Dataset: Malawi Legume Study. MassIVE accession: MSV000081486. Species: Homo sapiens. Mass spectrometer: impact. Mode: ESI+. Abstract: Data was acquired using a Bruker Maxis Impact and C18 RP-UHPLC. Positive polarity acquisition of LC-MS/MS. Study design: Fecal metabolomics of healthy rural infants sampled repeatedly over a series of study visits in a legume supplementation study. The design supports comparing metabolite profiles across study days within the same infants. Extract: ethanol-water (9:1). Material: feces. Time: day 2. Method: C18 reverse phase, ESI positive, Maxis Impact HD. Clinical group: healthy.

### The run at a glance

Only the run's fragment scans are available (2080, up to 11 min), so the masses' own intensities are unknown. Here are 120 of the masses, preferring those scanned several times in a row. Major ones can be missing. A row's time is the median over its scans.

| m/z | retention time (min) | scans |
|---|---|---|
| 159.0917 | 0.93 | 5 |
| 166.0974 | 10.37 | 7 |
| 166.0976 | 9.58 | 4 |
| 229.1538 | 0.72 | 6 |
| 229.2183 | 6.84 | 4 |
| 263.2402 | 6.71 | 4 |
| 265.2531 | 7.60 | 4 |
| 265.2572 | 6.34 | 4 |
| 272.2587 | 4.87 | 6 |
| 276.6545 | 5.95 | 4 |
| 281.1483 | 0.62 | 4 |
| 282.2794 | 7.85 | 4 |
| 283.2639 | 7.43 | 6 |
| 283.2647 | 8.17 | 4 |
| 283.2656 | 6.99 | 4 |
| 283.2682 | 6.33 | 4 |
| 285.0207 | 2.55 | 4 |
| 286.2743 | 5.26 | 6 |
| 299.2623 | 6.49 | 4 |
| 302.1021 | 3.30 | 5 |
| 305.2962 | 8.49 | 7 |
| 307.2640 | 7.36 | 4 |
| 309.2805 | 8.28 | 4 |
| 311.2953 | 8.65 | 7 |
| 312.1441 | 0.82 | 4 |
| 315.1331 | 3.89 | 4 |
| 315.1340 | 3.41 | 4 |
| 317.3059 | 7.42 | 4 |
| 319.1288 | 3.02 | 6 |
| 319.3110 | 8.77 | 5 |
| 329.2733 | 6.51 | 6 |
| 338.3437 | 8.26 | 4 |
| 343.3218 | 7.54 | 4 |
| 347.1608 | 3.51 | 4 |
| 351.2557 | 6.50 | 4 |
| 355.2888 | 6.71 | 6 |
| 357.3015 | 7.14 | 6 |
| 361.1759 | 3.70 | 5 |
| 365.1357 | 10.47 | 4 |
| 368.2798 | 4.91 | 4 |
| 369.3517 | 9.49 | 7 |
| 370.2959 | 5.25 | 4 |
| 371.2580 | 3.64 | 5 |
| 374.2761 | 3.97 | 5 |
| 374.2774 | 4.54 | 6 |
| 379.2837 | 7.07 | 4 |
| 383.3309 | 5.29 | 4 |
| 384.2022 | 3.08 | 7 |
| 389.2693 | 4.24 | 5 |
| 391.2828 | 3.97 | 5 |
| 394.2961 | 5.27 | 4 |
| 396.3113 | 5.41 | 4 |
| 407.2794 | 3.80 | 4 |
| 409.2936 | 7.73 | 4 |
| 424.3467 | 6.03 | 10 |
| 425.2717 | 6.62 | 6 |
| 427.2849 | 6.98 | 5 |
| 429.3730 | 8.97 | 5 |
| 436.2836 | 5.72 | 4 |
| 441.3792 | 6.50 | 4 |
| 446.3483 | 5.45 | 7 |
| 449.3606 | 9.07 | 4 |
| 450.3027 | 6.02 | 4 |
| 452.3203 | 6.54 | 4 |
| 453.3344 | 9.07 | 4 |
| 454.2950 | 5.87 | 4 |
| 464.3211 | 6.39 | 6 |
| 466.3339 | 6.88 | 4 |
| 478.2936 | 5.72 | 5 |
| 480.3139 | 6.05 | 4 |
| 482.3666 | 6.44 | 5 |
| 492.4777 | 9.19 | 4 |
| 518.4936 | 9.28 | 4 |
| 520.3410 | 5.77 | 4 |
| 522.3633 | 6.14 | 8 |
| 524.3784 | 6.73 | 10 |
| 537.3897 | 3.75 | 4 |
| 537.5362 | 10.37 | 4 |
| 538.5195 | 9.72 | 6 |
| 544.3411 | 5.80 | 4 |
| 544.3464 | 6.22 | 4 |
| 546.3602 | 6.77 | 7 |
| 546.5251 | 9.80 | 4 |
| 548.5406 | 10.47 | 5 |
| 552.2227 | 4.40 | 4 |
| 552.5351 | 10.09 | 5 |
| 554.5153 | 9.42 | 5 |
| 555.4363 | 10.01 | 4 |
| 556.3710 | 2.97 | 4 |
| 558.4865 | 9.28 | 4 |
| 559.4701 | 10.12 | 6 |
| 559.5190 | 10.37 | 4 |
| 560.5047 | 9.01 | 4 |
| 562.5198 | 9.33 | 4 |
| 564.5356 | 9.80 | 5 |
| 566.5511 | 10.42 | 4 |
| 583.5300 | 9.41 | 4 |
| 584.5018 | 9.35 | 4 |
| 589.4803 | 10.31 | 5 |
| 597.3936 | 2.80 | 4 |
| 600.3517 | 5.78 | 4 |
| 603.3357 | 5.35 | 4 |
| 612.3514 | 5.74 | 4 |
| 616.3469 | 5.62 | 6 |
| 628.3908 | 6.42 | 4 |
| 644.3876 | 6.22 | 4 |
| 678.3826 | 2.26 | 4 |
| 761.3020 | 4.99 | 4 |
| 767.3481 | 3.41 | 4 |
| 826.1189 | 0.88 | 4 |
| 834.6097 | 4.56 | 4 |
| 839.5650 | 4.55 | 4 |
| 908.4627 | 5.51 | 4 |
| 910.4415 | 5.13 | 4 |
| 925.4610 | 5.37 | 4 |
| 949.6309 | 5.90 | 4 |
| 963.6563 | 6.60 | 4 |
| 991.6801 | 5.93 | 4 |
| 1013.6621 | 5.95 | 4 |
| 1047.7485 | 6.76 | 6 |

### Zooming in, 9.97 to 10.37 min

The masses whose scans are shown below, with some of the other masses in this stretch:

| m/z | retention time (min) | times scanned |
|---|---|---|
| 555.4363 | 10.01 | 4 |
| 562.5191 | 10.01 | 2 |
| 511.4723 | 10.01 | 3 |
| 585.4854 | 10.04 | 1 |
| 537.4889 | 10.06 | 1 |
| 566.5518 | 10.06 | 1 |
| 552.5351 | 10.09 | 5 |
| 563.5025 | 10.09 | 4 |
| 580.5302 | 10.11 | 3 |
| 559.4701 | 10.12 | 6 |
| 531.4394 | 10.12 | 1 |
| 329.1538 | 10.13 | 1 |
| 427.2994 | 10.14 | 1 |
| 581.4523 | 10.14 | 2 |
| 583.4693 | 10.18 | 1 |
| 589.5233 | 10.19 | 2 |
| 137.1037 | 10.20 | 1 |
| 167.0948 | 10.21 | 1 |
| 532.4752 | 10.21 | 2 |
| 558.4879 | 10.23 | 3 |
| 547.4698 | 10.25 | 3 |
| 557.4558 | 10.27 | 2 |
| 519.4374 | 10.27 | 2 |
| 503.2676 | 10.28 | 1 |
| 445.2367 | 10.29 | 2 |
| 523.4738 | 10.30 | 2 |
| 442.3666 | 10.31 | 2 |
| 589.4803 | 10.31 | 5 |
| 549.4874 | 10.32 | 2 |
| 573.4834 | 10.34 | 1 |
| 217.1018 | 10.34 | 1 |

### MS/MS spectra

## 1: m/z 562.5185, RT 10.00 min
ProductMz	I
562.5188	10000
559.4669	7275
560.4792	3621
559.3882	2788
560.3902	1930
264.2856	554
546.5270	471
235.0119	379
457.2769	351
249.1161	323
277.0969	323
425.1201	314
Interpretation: Ion formula probably C36H68NO3+. A better scan would help confirm this.

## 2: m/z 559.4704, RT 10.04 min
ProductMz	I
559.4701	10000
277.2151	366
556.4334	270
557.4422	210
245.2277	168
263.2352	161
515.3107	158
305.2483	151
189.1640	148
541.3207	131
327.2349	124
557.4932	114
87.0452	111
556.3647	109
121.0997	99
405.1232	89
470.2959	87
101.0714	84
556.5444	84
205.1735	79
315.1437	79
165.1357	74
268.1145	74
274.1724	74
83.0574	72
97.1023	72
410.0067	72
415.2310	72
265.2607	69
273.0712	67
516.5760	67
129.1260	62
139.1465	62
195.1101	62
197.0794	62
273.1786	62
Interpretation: Ion formula probably C36H63O4+. A better scan would help confirm this.

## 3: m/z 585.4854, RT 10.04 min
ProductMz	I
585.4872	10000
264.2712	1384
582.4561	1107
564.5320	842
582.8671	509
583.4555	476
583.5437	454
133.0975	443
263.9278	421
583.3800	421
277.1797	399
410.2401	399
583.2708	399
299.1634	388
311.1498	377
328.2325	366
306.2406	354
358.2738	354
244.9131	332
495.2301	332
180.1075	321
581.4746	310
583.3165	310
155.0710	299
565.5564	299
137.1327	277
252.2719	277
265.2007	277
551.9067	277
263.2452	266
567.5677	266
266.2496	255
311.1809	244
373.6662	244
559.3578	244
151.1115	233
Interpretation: Ion formula probably C36H66NaO4+. A better scan would help confirm this.

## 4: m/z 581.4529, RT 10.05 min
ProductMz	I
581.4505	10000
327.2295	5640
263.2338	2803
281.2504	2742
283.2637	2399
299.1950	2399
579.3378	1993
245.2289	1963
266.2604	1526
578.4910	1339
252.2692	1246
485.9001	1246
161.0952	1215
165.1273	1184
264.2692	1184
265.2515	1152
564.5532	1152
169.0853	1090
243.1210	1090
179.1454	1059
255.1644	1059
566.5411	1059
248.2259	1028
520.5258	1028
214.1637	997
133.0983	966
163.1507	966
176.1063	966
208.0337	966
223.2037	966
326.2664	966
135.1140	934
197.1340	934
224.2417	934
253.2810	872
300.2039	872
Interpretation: Ion formula probably C36H62NaO4+. A better scan would help confirm this.
Structure candidates for C36H62O4 [M+Na]+, most likely first: CCCCCC=CCC=CCC=CCC=CCCCC(=O)OC(CCCCCCCCCCCCC)CC(=O)O: 5% | CCCCCC=CCC=CCC=CCC=CCCCC(=O)OC(CCCCCCCCCCCCCC)C(=O)O: 5% | CCCCCC=CCC=CCC=CCC=CCCCC(=O)OC(CCCCCCCC)CCCCCCC(=O)O: 4% | CCCCCC=CCC=CCC=CCC=CCCCC(=O)OC(CCCCCCCCC)CCCCCC(=O)O: 3% | CCCCCC=CCC=CCC=CCC=CCCCC(=O)OC(CCCCC)CCCCCCCCCC(=O)O: 3% | none of these: 80%

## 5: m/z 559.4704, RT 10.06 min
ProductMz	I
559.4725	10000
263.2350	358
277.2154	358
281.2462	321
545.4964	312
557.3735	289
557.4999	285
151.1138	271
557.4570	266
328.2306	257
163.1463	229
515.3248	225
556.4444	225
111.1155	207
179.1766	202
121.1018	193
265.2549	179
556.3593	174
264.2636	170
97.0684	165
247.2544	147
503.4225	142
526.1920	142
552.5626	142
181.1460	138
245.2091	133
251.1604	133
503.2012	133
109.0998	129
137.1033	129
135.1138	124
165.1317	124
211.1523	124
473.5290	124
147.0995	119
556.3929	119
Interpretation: Ion formula probably C36H63O4+. A better scan would help confirm this.

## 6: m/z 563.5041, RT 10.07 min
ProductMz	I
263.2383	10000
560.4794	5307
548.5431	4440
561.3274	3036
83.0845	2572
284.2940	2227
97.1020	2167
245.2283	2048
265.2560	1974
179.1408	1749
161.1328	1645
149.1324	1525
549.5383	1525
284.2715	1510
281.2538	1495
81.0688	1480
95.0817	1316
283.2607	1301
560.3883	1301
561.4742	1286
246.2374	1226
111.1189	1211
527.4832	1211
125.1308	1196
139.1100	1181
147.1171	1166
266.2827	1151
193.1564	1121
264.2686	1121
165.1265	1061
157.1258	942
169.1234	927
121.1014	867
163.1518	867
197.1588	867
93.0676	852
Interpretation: Losses from the precursor: 2 H2O to 527.4832. Composition C36H67O4+; not identified further.

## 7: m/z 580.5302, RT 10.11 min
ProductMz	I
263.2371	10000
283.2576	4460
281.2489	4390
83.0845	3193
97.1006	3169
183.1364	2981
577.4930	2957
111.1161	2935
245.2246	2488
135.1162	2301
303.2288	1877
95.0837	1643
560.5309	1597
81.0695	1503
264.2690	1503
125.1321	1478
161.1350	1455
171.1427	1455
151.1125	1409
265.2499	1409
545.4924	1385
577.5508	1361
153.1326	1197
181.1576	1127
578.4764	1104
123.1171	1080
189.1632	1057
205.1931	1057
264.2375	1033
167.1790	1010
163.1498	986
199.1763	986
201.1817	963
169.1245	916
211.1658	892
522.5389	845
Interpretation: Losses from the precursor: H2O + NH3 to 545.4924. Ion formula probably C36H70NO4+.
Structure candidates for C36H66O4 [M+NH4]+, most likely first: FAHFA 36:2, CCCCCC=CCC=CCCCCCCCC(=O)OC(CCCCCCCCC)CCCCCCCC(=O)O: 17% | [(Z)-octadec-9-enoyl] (Z)-octadec-9-eneperoxoate, CCCCCCCCC=CCCCCCCCC(=O)OOC(=O)CCCCCCCC=CCCCCCCCC: 11% | none of these: 72%

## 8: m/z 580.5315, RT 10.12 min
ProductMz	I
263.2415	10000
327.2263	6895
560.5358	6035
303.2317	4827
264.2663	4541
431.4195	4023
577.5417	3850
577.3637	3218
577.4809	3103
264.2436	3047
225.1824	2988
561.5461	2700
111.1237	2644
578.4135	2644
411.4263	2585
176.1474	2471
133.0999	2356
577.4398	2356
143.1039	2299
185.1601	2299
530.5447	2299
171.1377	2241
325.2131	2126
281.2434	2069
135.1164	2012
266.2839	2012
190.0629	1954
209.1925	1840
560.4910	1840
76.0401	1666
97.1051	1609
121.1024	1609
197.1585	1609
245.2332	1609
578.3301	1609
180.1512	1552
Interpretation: Ion formula probably C36H70NO4+. A better scan would help confirm this. Some main peaks are unassigned, so the spectrum may be mixed.

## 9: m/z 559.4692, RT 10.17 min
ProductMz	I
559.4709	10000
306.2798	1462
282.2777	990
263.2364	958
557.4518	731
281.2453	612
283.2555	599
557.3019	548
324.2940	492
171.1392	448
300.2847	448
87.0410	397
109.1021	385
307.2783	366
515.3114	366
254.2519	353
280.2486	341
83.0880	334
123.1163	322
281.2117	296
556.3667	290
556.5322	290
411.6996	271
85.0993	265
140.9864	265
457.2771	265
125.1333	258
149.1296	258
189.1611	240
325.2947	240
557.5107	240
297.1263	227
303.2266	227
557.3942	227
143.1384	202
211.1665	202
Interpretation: Ion formula probably C36H63O4+. A better scan would help confirm this.

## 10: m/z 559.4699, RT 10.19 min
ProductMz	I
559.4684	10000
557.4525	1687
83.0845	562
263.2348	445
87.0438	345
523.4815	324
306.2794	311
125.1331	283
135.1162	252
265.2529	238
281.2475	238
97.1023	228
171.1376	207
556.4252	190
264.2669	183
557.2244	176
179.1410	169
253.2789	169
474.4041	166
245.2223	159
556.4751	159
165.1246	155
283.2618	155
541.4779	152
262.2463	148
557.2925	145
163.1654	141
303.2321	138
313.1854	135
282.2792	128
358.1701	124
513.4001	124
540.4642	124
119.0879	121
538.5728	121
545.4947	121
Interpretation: Ion formula probably C36H63O4+. A better scan would help confirm this.

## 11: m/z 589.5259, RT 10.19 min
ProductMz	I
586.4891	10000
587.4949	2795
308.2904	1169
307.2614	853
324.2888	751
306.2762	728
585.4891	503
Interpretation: Ion formula probably C38H69O4+. A better scan would help confirm this. Some main peaks are unassigned, so the spectrum may be mixed.

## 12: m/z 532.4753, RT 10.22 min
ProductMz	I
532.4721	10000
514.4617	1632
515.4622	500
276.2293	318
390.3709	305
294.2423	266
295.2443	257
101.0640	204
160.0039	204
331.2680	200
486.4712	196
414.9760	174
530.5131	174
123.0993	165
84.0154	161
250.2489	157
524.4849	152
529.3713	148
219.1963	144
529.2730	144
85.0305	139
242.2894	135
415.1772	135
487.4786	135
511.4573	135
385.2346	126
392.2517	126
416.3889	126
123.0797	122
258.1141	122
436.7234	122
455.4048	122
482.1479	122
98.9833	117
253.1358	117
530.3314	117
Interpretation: Losses from the precursor: H2O to 514.4617, CH2O2 to 486.4712. Ion formula probably C34H62NO3+.

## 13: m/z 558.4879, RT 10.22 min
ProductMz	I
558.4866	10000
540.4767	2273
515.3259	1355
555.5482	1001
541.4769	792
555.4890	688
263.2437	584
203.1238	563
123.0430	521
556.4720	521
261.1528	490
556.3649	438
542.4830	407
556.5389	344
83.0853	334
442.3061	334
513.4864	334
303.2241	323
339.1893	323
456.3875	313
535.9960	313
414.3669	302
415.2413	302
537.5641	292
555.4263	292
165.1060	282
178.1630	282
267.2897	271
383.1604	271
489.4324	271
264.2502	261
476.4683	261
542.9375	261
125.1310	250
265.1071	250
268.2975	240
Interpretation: Losses from the precursor: H2O to 540.4767. Ion formula probably C36H64NO3+.

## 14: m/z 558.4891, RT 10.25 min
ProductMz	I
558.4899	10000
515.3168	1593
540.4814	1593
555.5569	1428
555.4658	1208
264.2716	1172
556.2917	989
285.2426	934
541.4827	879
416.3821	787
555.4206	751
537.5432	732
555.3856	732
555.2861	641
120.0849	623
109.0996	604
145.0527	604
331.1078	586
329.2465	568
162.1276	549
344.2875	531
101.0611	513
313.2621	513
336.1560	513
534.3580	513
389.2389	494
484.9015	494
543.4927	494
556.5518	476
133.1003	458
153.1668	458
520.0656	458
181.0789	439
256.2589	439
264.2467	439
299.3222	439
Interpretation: Losses from the precursor: H2O to 540.4814. Ion formula probably C36H64NO3+. A better scan would help confirm this.

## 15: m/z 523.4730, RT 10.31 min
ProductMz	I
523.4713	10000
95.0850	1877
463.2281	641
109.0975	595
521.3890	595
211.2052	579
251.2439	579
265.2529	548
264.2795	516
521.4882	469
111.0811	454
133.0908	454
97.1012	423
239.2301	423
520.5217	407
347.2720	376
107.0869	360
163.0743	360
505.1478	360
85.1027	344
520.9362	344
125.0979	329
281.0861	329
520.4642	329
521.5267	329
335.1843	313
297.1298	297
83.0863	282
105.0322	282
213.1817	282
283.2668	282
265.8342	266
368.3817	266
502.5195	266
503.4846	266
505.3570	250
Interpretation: Fragment formulas: 265.2529 C18H33O+, 211.2052 C14H27O+, 111.0811 C7H11O+, 95.0850 C7H11+. Ion formula probably C33H63O4+.

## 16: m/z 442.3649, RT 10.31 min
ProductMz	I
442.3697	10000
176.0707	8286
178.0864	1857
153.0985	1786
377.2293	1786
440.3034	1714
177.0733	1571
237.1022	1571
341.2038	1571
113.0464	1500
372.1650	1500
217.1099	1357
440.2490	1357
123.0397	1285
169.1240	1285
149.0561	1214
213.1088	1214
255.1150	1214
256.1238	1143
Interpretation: By mass alone: 169.1240 C10H17O2+. Tentative formulas, best first: C24H48N3O4+, score 0.08. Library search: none.

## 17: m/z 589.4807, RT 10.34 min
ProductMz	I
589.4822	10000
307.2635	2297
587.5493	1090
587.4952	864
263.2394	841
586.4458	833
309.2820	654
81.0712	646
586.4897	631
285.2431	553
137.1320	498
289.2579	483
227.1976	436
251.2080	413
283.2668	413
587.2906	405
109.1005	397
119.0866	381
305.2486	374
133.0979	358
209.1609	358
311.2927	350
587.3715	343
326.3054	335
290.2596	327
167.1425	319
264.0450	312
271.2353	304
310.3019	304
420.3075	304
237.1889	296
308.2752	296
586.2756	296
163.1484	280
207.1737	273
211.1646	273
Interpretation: By mass alone: 81.0712 C6H9+. No formula scored well. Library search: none.

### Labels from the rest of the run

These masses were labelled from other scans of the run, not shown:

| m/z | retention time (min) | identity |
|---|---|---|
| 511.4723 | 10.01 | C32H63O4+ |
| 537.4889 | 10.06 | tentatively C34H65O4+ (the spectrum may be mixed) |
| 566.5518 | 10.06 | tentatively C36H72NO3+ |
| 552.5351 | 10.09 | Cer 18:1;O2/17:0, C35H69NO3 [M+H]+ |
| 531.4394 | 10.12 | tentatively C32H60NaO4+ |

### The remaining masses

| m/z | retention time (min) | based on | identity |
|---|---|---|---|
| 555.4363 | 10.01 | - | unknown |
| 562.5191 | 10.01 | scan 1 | tentatively C36H68NO3+ |
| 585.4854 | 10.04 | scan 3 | tentatively C36H66NaO4+ |
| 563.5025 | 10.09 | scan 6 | probably C36H67O4+ |
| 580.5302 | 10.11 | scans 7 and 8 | tentatively C36H70NO4+ |
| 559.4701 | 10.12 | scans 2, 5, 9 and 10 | tentatively C36H63O4+ |
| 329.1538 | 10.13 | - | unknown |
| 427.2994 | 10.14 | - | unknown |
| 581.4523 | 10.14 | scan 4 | tentatively C36H62NaO4+ |
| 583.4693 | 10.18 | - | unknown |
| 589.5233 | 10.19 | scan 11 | tentatively C38H69O4+ (the spectrum may be mixed) |
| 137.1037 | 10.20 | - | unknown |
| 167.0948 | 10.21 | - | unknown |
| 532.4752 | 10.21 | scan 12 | tentatively C34H62NO3+ |
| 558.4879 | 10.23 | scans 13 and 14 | tentatively C36H64NO3+ |
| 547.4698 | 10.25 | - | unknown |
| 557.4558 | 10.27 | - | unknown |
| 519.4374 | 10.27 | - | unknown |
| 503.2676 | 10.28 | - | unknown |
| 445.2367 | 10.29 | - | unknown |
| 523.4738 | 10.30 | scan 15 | tentatively C33H63O4+ |
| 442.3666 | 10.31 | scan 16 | unknown |
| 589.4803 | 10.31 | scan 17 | unknown |
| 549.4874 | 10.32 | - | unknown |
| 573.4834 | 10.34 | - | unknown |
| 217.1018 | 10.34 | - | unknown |